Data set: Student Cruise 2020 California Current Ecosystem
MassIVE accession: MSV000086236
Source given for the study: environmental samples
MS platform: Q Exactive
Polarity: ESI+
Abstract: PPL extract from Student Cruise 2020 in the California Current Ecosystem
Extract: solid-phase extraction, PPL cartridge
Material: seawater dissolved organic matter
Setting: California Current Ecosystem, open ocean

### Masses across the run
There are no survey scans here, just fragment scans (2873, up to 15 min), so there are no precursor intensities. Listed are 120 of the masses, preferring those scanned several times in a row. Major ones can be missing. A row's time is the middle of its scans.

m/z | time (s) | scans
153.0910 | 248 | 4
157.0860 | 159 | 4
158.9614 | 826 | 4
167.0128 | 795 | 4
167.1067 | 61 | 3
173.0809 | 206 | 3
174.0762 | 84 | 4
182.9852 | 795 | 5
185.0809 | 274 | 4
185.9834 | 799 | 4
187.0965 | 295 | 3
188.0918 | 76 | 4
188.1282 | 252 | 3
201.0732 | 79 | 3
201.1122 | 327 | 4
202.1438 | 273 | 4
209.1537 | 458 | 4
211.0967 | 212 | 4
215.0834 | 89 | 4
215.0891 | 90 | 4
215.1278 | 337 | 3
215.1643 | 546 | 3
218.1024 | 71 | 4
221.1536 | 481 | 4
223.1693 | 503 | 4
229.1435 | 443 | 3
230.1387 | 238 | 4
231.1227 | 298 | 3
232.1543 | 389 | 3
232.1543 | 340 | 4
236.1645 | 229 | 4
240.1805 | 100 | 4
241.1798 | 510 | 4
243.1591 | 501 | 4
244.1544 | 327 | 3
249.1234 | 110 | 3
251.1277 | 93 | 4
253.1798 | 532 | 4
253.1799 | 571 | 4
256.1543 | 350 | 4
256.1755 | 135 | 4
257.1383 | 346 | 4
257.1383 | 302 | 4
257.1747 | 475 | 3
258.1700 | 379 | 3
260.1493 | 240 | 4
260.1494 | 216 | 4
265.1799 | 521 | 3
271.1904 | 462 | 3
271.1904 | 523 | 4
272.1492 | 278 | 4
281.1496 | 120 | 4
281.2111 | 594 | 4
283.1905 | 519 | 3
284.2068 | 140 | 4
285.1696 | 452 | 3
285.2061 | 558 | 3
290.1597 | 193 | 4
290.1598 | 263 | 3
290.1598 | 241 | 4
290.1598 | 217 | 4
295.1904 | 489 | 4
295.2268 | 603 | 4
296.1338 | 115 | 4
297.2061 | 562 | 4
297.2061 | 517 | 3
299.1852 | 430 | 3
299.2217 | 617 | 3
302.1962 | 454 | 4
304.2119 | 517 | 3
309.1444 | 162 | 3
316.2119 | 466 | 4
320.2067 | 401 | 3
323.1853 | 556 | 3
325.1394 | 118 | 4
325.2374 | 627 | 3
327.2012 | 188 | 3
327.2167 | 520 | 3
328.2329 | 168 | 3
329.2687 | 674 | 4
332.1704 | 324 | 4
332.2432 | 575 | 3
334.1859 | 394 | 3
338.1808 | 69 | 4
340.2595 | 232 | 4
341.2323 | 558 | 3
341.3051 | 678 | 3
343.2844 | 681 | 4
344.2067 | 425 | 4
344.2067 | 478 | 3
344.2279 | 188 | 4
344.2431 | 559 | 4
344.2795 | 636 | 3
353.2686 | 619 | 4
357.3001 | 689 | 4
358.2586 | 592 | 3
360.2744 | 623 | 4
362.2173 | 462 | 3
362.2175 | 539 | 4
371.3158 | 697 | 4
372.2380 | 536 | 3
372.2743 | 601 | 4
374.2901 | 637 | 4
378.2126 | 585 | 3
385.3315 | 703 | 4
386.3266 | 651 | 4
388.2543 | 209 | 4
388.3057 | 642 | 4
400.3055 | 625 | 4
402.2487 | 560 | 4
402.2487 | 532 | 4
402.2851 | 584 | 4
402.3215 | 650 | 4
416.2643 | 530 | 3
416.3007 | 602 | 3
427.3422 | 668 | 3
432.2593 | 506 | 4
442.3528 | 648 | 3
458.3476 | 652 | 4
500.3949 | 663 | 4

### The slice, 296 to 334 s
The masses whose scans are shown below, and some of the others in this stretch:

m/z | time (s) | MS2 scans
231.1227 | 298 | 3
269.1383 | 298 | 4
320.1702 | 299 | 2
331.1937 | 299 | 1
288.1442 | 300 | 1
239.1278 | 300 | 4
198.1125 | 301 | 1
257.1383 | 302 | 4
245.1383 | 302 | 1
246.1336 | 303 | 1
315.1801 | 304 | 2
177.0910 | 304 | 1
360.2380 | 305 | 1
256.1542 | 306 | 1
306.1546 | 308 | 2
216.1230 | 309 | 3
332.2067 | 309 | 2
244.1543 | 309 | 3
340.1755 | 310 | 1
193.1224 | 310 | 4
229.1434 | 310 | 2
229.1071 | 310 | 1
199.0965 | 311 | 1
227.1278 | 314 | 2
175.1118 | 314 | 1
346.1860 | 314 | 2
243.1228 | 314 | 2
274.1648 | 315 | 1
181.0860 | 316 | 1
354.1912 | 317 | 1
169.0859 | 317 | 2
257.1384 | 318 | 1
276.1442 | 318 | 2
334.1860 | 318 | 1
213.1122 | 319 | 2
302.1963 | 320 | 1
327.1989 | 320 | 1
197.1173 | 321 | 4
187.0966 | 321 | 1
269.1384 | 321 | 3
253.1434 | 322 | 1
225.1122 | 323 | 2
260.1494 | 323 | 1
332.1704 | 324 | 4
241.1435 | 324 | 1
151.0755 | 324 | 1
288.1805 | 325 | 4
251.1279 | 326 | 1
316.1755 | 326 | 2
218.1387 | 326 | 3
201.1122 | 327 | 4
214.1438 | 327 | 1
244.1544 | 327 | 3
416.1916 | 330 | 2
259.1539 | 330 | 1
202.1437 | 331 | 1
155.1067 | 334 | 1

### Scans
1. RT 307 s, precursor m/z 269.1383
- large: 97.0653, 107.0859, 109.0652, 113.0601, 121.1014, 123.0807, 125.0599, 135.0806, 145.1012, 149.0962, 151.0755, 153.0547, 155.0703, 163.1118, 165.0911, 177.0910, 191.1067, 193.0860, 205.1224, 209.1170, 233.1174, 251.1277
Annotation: The ion is C14H21O5+. Confidence 0.98.
Assigned peaks:
  97.0653 C6H9O+
  107.0859 C8H11+
  109.0652 C7H9O+
  113.0601 C6H9O2+
  125.0599 C7H9O2+
  145.1012 C11H13+
  149.0962 C10H13O+
  151.0755 C9H11O2+
  153.0547 C8H9O3+
  155.0703 C8H11O3+
  163.1118 C11H15O+
  165.0911 C10H13O2+
  177.0910 C11H13O2+
  191.1067 C12H15O2+
  193.0860 C11H13O3+
  205.1224 C13H17O2+
  209.1170 C12H17O3+
  233.1174 C14H17O3+
  251.1277 C14H19O4+
Candidates for C14H20O5 [M+H]+, with the chance of each:
  Kamahine C, CC1=CC(=O)C2OC3(CC(C)C(O)O3)C1(O)C2(C)C 0.08
  CC1CCC2CC(=O)OC3OC4(C)CCC1C23OO4 0.04
  CC1CCC2C(=O)COC3OC4(C)CCC1C32OO4 0.04
  not listed 0.84

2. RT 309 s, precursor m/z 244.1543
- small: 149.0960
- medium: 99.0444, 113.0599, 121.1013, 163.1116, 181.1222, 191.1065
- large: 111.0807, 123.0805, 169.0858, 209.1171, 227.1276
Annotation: C12H22NO4+; most likely C12H18O4 as [M+NH4]+. No structure assigned. Confidence 0.97.
Assigned peaks:
  99.0444 C5H7O2+
  111.0807 C7H11O+
  113.0599 C6H9O2+
  149.0960 C10H13O+
  163.1116 C11H15O+
  169.0858 C9H13O3+
  181.1222 C11H17O2+
  191.1065 C12H15O2+
  209.1171 C12H17O3+
  227.1276 C12H19O4+

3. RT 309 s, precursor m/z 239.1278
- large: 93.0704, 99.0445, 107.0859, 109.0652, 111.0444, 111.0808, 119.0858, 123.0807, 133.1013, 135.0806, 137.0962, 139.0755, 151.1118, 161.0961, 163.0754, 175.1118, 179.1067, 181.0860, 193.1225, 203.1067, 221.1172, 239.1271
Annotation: The ion is C13H19O4+. Confidence 1.00.
Assigned peaks:
  93.0704 C7H9+
  99.0445 C5H7O2+
  107.0859 C8H11+
  109.0652 C7H9O+
  111.0444 C6H7O2+
  111.0808 C7H11O+
  119.0858 C9H11+
  139.0755 C8H11O2+
  151.1118 C10H15O+
  161.0961 C11H13O+
  163.0754 C10H11O2+
  175.1118 C12H15O+
  179.1067 C11H15O2+
  181.0860 C10H13O3+
  193.1225 C12H17O2+
  203.1067 C13H15O2+
  221.1172 C13H17O3+
  239.1271 precursor

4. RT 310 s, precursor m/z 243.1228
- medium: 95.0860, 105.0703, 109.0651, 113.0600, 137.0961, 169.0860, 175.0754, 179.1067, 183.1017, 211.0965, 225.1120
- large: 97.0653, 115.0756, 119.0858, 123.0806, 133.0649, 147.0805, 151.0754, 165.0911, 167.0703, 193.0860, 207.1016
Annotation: The ion is C12H19O5+. Confidence 1.00.
Assigned peaks:
  95.0860 C7H11+
  97.0653 C6H9O+
  105.0703 C8H9+
  109.0651 C7H9O+
  113.0600 C6H9O2+
  115.0756 C6H11O2+
  119.0858 C9H11+
  133.0649 C9H9O+
  147.0805 C10H11O+
  151.0754 C9H11O2+
  165.0911 C10H13O2+
  167.0703 C9H11O3+
  169.0860 C9H13O3+
  175.0754 C11H11O2+
  179.1067 C11H15O2+
  183.1017 C10H15O3+
  193.0860 C11H13O3+
  207.1016 C12H15O3+
  211.0965 C11H15O4+
  225.1120 C12H17O4+

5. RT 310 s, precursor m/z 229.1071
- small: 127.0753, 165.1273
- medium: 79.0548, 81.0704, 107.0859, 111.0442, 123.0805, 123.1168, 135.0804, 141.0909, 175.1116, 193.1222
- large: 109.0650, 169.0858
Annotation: C11H17O5+; most likely C11H16O5 as [M+H]+. No structure assigned. Confidence 0.93.
Assigned peaks:
  79.0548 C6H7+
  81.0704 C6H9+
  107.0859 C8H11+
  109.0650 C7H9O+
  111.0442 C6H7O2+
  127.0753 C7H11O2+
  141.0909 C8H13O2+
  169.0858 C9H13O3+

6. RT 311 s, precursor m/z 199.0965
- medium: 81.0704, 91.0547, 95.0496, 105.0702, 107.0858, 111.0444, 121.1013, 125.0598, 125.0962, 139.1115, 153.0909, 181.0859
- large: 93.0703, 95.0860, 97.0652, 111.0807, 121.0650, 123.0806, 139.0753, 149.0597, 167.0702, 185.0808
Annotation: The ion is C10H15O4+. Confidence 1.00.
Assigned peaks:
  81.0704 C6H9+
  91.0547 C7H7+
  93.0703 C7H9+
  95.0496 C6H7O+
  95.0860 C7H11+
  97.0652 C6H9O+
  105.0702 C8H9+
  107.0858 C8H11+
  111.0444 C6H7O2+
  111.0807 C7H11O+
  121.0650 C8H9O+
  125.0598 C7H9O2+
  139.0753 C8H11O2+
  149.0597 C9H9O2+
  153.0909 C9H13O2+
  167.0702 C9H11O3+
  181.0859 C10H13O3+
  185.0808 C9H13O4+

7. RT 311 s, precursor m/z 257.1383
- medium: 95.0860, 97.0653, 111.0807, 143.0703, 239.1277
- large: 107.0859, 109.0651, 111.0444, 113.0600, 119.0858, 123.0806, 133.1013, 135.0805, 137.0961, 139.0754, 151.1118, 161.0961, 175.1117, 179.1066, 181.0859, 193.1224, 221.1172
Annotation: The ion is C13H21O5+. Confidence 1.00.
Assigned peaks:
  95.0860 C7H11+
  97.0653 C6H9O+
  107.0859 C8H11+
  109.0651 C7H9O+
  111.0444 C6H7O2+
  111.0807 C7H11O+
  113.0600 C6H9O2+
  119.0858 C9H11+
  139.0754 C8H11O2+
  143.0703 C7H11O3+
  151.1118 C10H15O+
  161.0961 C11H13O+
  175.1117 C12H15O+
  179.1066 C11H15O2+
  181.0859 C10H13O3+
  193.1224 C12H17O2+
  221.1172 C13H17O3+
  239.1277 C13H19O4+

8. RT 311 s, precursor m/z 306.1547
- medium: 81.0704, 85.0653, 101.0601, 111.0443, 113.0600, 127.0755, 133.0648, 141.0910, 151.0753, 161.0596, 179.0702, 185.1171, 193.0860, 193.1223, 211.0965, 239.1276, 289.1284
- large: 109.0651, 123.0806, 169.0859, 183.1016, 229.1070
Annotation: C13H24NO7+; most likely C13H20O7 as [M+NH4]+. No structure assigned. Confidence 0.98.
Assigned peaks:
  81.0704 C6H9+
  85.0653 C5H9O+
  101.0601 C5H9O2+
  109.0651 C7H9O+
  111.0443 C6H7O2+
  113.0600 C6H9O2+
  127.0755 C7H11O2+
  133.0648 C9H9O+
  141.0910 C8H13O2+
  151.0753 C9H11O2+
  161.0596 C10H9O2+
  169.0859 C9H13O3+
  179.0702 C10H11O3+
  183.1016 C10H15O3+
  185.1171 C10H17O3+
  193.0860 C11H13O3+
  193.1223 C12H17O2+
  211.0965 C11H15O4+
  229.1070 C11H17O5+
  289.1284 C13H21O7+

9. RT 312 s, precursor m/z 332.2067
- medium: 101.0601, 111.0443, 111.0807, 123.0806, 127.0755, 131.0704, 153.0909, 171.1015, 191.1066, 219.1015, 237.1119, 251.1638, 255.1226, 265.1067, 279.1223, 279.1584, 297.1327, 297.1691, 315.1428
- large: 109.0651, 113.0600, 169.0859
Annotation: C16H30NO6+; most likely C16H26O6 as [M+NH4]+. No structure assigned. Confidence 0.96.
Assigned peaks:
  101.0601 C5H9O2+
  109.0651 C7H9O+
  111.0443 C6H7O2+
  111.0807 C7H11O+
  113.0600 C6H9O2+
  127.0755 C7H11O2+
  131.0704 C6H11O3+
  153.0909 C9H13O2+
  169.0859 C9H13O3+
  171.1015 C9H15O3+
  219.1015 C13H15O3+
  237.1119 C13H17O4+
  255.1226 C13H19O5+

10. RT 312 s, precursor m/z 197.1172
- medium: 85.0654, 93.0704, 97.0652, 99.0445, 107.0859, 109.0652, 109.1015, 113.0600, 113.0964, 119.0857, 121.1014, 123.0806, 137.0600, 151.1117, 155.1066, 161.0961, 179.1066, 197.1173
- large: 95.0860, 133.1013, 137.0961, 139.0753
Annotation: The ion is C11H17O3+. Confidence 1.00.
Assigned peaks:
  85.0654 C5H9O+
  93.0704 C7H9+
  95.0860 C7H11+
  97.0652 C6H9O+
  99.0445 C5H7O2+
  107.0859 C8H11+
  109.0652 C7H9O+
  109.1015 C8H13+
  113.0600 C6H9O2+
  113.0964 C7H13O+
  119.0857 C9H11+
  137.0600 C8H9O2+
  139.0753 C8H11O2+
  151.1117 C10H15O+
  155.1066 C9H15O2+
  161.0961 C11H13O+
  179.1066 C11H15O2+
  197.1173 precursor

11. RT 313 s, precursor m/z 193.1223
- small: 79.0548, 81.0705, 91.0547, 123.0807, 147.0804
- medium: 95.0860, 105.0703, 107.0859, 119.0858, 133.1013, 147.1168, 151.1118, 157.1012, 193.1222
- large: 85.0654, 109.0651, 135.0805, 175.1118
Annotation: The ion is C12H17O2+. Confidence 1.00.
Assigned peaks:
  79.0548 C6H7+
  81.0705 C6H9+
  85.0654 C5H9O+
  91.0547 C7H7+
  95.0860 C7H11+
  105.0703 C8H9+
  107.0859 C8H11+
  109.0651 C7H9O+
  119.0858 C9H11+
  147.0804 C10H11O+
  147.1168 C11H15+
  151.1118 C10H15O+
  157.1012 C12H13+
  175.1118 C12H15O+
  193.1222 precursor

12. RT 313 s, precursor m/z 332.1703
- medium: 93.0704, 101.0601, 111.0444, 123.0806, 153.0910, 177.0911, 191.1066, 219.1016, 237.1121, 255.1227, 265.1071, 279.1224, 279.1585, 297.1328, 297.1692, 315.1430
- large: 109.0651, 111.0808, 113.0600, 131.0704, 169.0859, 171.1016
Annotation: C15H26NO7+; most likely C15H22O7 as [M+NH4]+. No structure assigned. Confidence 0.98.
Assigned peaks:
  93.0704 C7H9+
  101.0601 C5H9O2+
  109.0651 C7H9O+
  111.0444 C6H7O2+
  111.0808 C7H11O+
  113.0600 C6H9O2+
  131.0704 C6H11O3+
  153.0910 C9H13O2+
  169.0859 C9H13O3+
  171.1016 C9H15O3+
  177.0911 C11H13O2+
  191.1066 C12H15O2+
  219.1016 C13H15O3+
  237.1121 C13H17O4+
  255.1227 C13H19O5+
  265.1071 C14H17O5+
Candidates for C15H22O7 [M+NH4]+, with the chance of each:
  COC(=O)C(C)C1CCC(=O)C2CCC3(C)OOC21C(O)O3 0.08
  Pestalotiopyrone L, CCCCC(O)(CC(O)C(=O)OC)c1cc(OC)cc(=O)o1 0.06
  COC12CCCCC1(OC)OC1C3CC(O)(CC1O2)C(=O)O3 0.04
  not listed 0.82

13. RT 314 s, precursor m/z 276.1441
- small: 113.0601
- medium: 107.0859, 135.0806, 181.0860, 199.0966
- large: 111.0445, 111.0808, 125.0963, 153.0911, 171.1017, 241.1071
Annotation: The ion is C12H22NO6+. Confidence 0.99.
Assigned peaks:
  107.0859 C8H11+
  111.0445 C6H7O2+
  111.0808 C7H11O+
  113.0601 C6H9O2+
  153.0911 C9H13O2+
  171.1017 C9H15O3+
  181.0860 C10H13O3+
  199.0966 C10H15O4+
  241.1071 C12H17O5+

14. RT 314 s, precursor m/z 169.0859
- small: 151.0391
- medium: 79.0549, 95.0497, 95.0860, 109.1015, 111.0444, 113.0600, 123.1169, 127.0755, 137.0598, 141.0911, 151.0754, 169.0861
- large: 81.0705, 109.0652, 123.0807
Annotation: The ion is C9H13O3+. Confidence 1.00.
Assigned peaks:
  79.0549 C6H7+
  81.0705 C6H9+
  95.0497 C6H7O+
  95.0860 C7H11+
  109.0652 C7H9O+
  111.0444 C6H7O2+
  113.0600 C6H9O2+
  127.0755 C7H11O2+
  137.0598 C8H9O2+
  141.0911 C8H13O2+
  151.0754 C9H11O2+
  169.0861 precursor

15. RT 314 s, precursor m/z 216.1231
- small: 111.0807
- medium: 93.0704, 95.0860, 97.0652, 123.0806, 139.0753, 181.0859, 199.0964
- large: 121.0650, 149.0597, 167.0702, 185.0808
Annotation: C10H18NO4+; most likely C10H14O4 as [M+NH4]+. No structure assigned. Confidence 0.99.
Assigned peaks:
  93.0704 C7H9+
  95.0860 C7H11+
  97.0652 C6H9O+
  111.0807 C7H11O+
  121.0650 C8H9O+
  139.0753 C8H11O2+
  149.0597 C9H9O2+
  167.0702 C9H11O3+
  181.0859 C10H13O3+
  185.0808 C9H13O4+
  199.0964 C10H15O4+

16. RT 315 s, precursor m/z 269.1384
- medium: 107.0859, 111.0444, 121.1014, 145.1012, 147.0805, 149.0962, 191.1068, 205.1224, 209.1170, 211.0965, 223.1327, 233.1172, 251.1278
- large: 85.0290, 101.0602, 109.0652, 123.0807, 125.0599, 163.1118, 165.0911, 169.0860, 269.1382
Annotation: The ion is C14H21O5+. Confidence 0.99.
Assigned peaks:
  85.0290 C4H5O2+
  101.0602 C5H9O2+
  107.0859 C8H11+
  109.0652 C7H9O+
  111.0444 C6H7O2+
  125.0599 C7H9O2+
  145.1012 C11H13+
  147.0805 C10H11O+
  149.0962 C10H13O+
  163.1118 C11H15O+
  165.0911 C10H13O2+
  169.0860 C9H13O3+
  191.1068 C12H15O2+
  205.1224 C13H17O2+
  209.1170 C12H17O3+
  211.0965 C11H15O4+
  223.1327 C13H19O3+
  233.1172 C14H17O3+
  251.1278 C14H19O4+
  269.1382 precursor

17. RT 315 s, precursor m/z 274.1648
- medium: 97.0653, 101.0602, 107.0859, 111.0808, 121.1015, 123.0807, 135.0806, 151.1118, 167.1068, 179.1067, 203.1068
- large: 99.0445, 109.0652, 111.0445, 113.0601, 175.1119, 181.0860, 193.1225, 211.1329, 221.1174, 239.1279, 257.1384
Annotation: The ion is C13H24NO5+. Confidence 1.00.
Assigned peaks:
  97.0653 C6H9O+
  99.0445 C5H7O2+
  101.0602 C5H9O2+
  107.0859 C8H11+
  109.0652 C7H9O+
  111.0445 C6H7O2+
  111.0808 C7H11O+
  113.0601 C6H9O2+
  151.1118 C10H15O+
  167.1068 C10H15O2+
  175.1119 C12H15O+
  179.1067 C11H15O2+
  181.0860 C10H13O3+
  193.1225 C12H17O2+
  203.1068 C13H15O2+
  211.1329 C12H19O3+
  221.1174 C13H17O3+
  239.1279 C13H19O4+
  257.1384 C13H21O5+

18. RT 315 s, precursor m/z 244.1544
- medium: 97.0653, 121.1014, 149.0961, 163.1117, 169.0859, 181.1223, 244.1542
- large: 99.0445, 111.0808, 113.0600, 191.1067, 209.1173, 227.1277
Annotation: The ion is C12H22NO4+. Confidence 1.00.
Assigned peaks:
  97.0653 C6H9O+
  99.0445 C5H7O2+
  111.0808 C7H11O+
  113.0600 C6H9O2+
  149.0961 C10H13O+
  163.1117 C11H15O+
  169.0859 C9H13O3+
  181.1223 C11H17O2+
  191.1067 C12H15O2+
  209.1173 C12H17O3+
  227.1277 C12H19O4+
  244.1542 precursor

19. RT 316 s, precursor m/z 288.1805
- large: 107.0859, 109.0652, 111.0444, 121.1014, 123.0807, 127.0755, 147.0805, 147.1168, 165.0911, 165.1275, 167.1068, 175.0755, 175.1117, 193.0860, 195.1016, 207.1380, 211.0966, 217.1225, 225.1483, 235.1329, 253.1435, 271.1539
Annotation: The ion is C14H26NO5+. Confidence 1.00.
Assigned peaks:
  107.0859 C8H11+
  109.0652 C7H9O+
  111.0444 C6H7O2+
  127.0755 C7H11O2+
  147.0805 C10H11O+
  147.1168 C11H15+
  165.1275 C11H17O+
  167.1068 C10H15O2+
  175.0755 C11H11O2+
  175.1117 C12H15O+
  193.0860 C11H13O3+
  195.1016 C11H15O3+
  207.1380 C13H19O2+
  211.0966 C11H15O4+
  217.1225 C14H17O2+
  225.1483 C13H21O3+
  235.1329 C14H19O3+
  253.1435 C14H21O4+
  271.1539 C14H23O5+

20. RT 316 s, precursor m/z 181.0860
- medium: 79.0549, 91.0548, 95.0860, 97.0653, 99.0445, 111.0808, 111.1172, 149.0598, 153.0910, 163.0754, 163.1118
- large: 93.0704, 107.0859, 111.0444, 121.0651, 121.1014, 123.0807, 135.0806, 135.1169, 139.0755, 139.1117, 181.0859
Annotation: The ion is C10H13O3+. Confidence 1.00.
Assigned peaks:
  79.0549 C6H7+
  91.0548 C7H7+
  93.0704 C7H9+
  95.0860 C7H11+
  97.0653 C6H9O+
  99.0445 C5H7O2+
  107.0859 C8H11+
  111.0444 C6H7O2+
  111.0808 C7H11O+
  121.0651 C8H9O+
  139.0755 C8H11O2+
  149.0598 C9H9O2+
  153.0910 C9H13O2+
  163.0754 C10H11O2+
  181.0859 precursor

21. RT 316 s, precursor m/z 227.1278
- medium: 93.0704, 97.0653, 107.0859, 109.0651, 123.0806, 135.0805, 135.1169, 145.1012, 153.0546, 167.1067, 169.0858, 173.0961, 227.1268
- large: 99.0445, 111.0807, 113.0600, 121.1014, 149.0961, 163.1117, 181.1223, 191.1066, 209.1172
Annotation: The ion is C12H19O4+. Confidence 1.00.
Assigned peaks:
  93.0704 C7H9+
  97.0653 C6H9O+
  99.0445 C5H7O2+
  107.0859 C8H11+
  109.0651 C7H9O+
  111.0807 C7H11O+
  113.0600 C6H9O2+
  145.1012 C11H13+
  149.0961 C10H13O+
  153.0546 C8H9O3+
  163.1117 C11H15O+
  167.1067 C10H15O2+
  169.0858 C9H13O3+
  173.0961 C12H13O+
  181.1223 C11H17O2+
  191.1066 C12H15O2+
  209.1172 C12H17O3+
  227.1268 precursor

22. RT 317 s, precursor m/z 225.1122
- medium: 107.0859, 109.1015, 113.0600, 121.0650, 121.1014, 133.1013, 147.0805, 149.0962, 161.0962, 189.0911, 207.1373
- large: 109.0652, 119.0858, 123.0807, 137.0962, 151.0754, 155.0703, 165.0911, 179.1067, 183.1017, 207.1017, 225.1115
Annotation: The ion is C12H17O4+. Confidence 1.00.
Assigned peaks:
  107.0859 C8H11+
  109.0652 C7H9O+
  109.1015 C8H13+
  113.0600 C6H9O2+
  119.0858 C9H11+
  121.0650 C8H9O+
  147.0805 C10H11O+
  149.0962 C10H13O+
  151.0754 C9H11O2+
  155.0703 C8H11O3+
  161.0962 C11H13O+
  165.0911 C10H13O2+
  179.1067 C11H15O2+
  183.1017 C10H15O3+
  189.0911 C12H13O2+
  207.1017 C12H15O3+
  225.1115 precursor

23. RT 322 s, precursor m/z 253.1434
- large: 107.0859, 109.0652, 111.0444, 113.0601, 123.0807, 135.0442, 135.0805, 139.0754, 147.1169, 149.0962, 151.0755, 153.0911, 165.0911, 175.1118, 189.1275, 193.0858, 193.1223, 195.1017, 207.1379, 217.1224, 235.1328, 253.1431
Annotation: C14H21O4+; most likely C14H20O4 as [M+H]+. No structure assigned. Confidence 0.83.
Assigned peaks:
  107.0859 C8H11+
  109.0652 C7H9O+
  111.0444 C6H7O2+
  113.0601 C6H9O2+
  135.0442 C8H7O2+
  139.0754 C8H11O2+
  147.1169 C11H15+
  149.0962 C10H13O+
  151.0755 C9H11O2+
  153.0911 C9H13O2+
  165.0911 C10H13O2+
  175.1118 C12H15O+
  189.1275 C13H17O+
  193.0858 C11H13O3+
  193.1223 C12H17O2+
  195.1017 C11H15O3+
  207.1379 C13H19O2+
  217.1224 C14H17O2+
  235.1328 C14H19O3+
  253.1431 precursor

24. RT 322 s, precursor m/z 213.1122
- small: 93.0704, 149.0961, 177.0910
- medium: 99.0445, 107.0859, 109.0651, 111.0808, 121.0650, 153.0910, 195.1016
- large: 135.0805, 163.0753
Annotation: C11H17O4+; most likely C11H16O4 as [M+H]+. No structure assigned. Confidence 0.84.
Assigned peaks:
  93.0704 C7H9+
  99.0445 C5H7O2+
  107.0859 C8H11+
  109.0651 C7H9O+
  111.0808 C7H11O+
  121.0650 C8H9O+
  149.0961 C10H13O+
  153.0910 C9H13O2+
  163.0753 C10H11O2+
  177.0910 C11H13O2+
  195.1016 C11H15O3+

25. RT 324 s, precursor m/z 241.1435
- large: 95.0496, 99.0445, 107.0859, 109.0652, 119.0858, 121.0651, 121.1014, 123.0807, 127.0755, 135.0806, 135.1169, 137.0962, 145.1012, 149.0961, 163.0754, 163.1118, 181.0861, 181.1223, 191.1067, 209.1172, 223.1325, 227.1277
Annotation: C13H21O4+; most likely C13H20O4 as [M+H]+. No structure assigned. A better scan would help confirm this. Confidence 0.78.
Assigned peaks:
  95.0496 C6H7O+
  99.0445 C5H7O2+
  107.0859 C8H11+
  109.0652 C7H9O+
  119.0858 C9H11+
  121.0651 C8H9O+
  127.0755 C7H11O2+
  145.1012 C11H13+
  149.0961 C10H13O+
  163.0754 C10H11O2+
  163.1118 C11H15O+
  181.0861 C10H13O3+
  181.1223 C11H17O2+
  191.1067 C12H15O2+
  209.1172 C12H17O3+
  227.1277 C12H19O4+

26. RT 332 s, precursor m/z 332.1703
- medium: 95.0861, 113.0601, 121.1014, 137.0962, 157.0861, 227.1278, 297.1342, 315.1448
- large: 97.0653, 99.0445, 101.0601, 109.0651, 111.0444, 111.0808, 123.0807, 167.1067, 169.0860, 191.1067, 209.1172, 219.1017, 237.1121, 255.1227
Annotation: C15H26NO7+; most likely C15H22O7 as [M+NH4]+. No structure assigned. Confidence 0.92.
Assigned peaks:
  95.0861 C7H11+
  97.0653 C6H9O+
  99.0445 C5H7O2+
  101.0601 C5H9O2+
  109.0651 C7H9O+
  111.0444 C6H7O2+
  111.0808 C7H11O+
  113.0601 C6H9O2+
  157.0861 C8H13O3+
  167.1067 C10H15O2+
  169.0860 C9H13O3+
  191.1067 C12H15O2+
  209.1172 C12H17O3+
  219.1017 C13H15O3+
  227.1278 C12H19O4+
  237.1121 C13H17O4+
  255.1227 C13H19O5+
  297.1342 C15H21O6+
  315.1448 C15H23O7+

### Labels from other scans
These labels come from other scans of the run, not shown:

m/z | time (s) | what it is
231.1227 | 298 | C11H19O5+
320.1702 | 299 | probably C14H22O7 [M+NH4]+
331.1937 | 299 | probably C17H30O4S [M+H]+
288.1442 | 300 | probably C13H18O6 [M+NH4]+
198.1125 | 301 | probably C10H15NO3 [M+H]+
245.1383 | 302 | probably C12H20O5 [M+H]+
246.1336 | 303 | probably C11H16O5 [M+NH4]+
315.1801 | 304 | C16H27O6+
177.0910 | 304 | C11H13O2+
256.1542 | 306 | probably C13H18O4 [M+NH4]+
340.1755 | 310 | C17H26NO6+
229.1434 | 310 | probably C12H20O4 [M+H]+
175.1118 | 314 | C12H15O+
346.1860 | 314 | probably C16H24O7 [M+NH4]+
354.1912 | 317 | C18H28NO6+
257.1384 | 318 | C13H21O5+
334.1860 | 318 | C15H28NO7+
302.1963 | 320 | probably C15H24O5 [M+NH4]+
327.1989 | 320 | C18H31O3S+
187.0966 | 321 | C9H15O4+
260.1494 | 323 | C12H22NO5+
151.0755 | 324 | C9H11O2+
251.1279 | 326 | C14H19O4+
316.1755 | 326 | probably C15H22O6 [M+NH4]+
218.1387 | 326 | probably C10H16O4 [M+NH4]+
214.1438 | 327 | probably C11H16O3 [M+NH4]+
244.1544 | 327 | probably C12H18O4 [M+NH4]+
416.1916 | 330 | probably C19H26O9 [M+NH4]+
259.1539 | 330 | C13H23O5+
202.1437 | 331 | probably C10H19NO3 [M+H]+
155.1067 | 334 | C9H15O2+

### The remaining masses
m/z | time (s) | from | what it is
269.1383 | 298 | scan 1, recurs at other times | C14H21O5+ (perhaps background, or a peak's tail)
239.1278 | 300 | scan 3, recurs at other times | C13H19O4+ (perhaps background, or a peak's tail)
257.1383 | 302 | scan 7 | C13H21O5+
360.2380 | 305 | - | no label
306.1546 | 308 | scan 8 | probably C13H20O7 [M+NH4]+
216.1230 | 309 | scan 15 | probably C10H14O4 [M+NH4]+
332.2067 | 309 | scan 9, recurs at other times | probably C16H26O6 [M+NH4]+ (perhaps background, or a peak's tail)
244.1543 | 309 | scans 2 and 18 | probably C12H18O4 [M+NH4]+
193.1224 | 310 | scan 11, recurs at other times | C12H17O2+ (perhaps background, or a peak's tail)
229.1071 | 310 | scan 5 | probably C11H16O5 [M+H]+
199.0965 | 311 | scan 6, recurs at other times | C10H15O4+ (perhaps background, or a peak's tail)
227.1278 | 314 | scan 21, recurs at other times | C12H19O4+ (perhaps background, or a peak's tail)
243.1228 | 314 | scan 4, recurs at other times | C12H19O5+ (perhaps background, or a peak's tail)
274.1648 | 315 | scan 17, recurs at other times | C13H24NO5+ (perhaps background, or a peak's tail)
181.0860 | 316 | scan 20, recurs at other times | C10H13O3+ (perhaps background, or a peak's tail)
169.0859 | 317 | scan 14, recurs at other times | C9H13O3+ (perhaps background, or a peak's tail)
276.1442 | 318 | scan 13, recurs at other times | C12H22NO6+ (perhaps background, or a peak's tail)
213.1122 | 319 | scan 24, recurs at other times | probably C11H16O4 [M+H]+ (perhaps background, or a peak's tail)
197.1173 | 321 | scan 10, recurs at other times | C11H17O3+ (perhaps background, or a peak's tail)
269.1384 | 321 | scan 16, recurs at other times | C14H21O5+ (perhaps background, or a peak's tail)
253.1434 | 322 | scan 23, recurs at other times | probably C14H20O4 [M+H]+ (perhaps background, or a peak's tail)
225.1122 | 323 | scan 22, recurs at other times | C12H17O4+ (perhaps background, or a peak's tail)
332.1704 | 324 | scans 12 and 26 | probably C15H22O7 [M+NH4]+
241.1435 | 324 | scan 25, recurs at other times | probably C13H20O4 [M+H]+ (perhaps background, or a peak's tail)
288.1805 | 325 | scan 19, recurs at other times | C14H26NO5+ (perhaps background, or a peak's tail)
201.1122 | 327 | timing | probably [M+H]+ of the molecule that gives 218.1387 (C10H16O4)

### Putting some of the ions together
- At 326 s, 2 masses probably come from one molecule, C10H16O4: 218.1387 [M+NH4]+ and 201.1122 [M+H]+.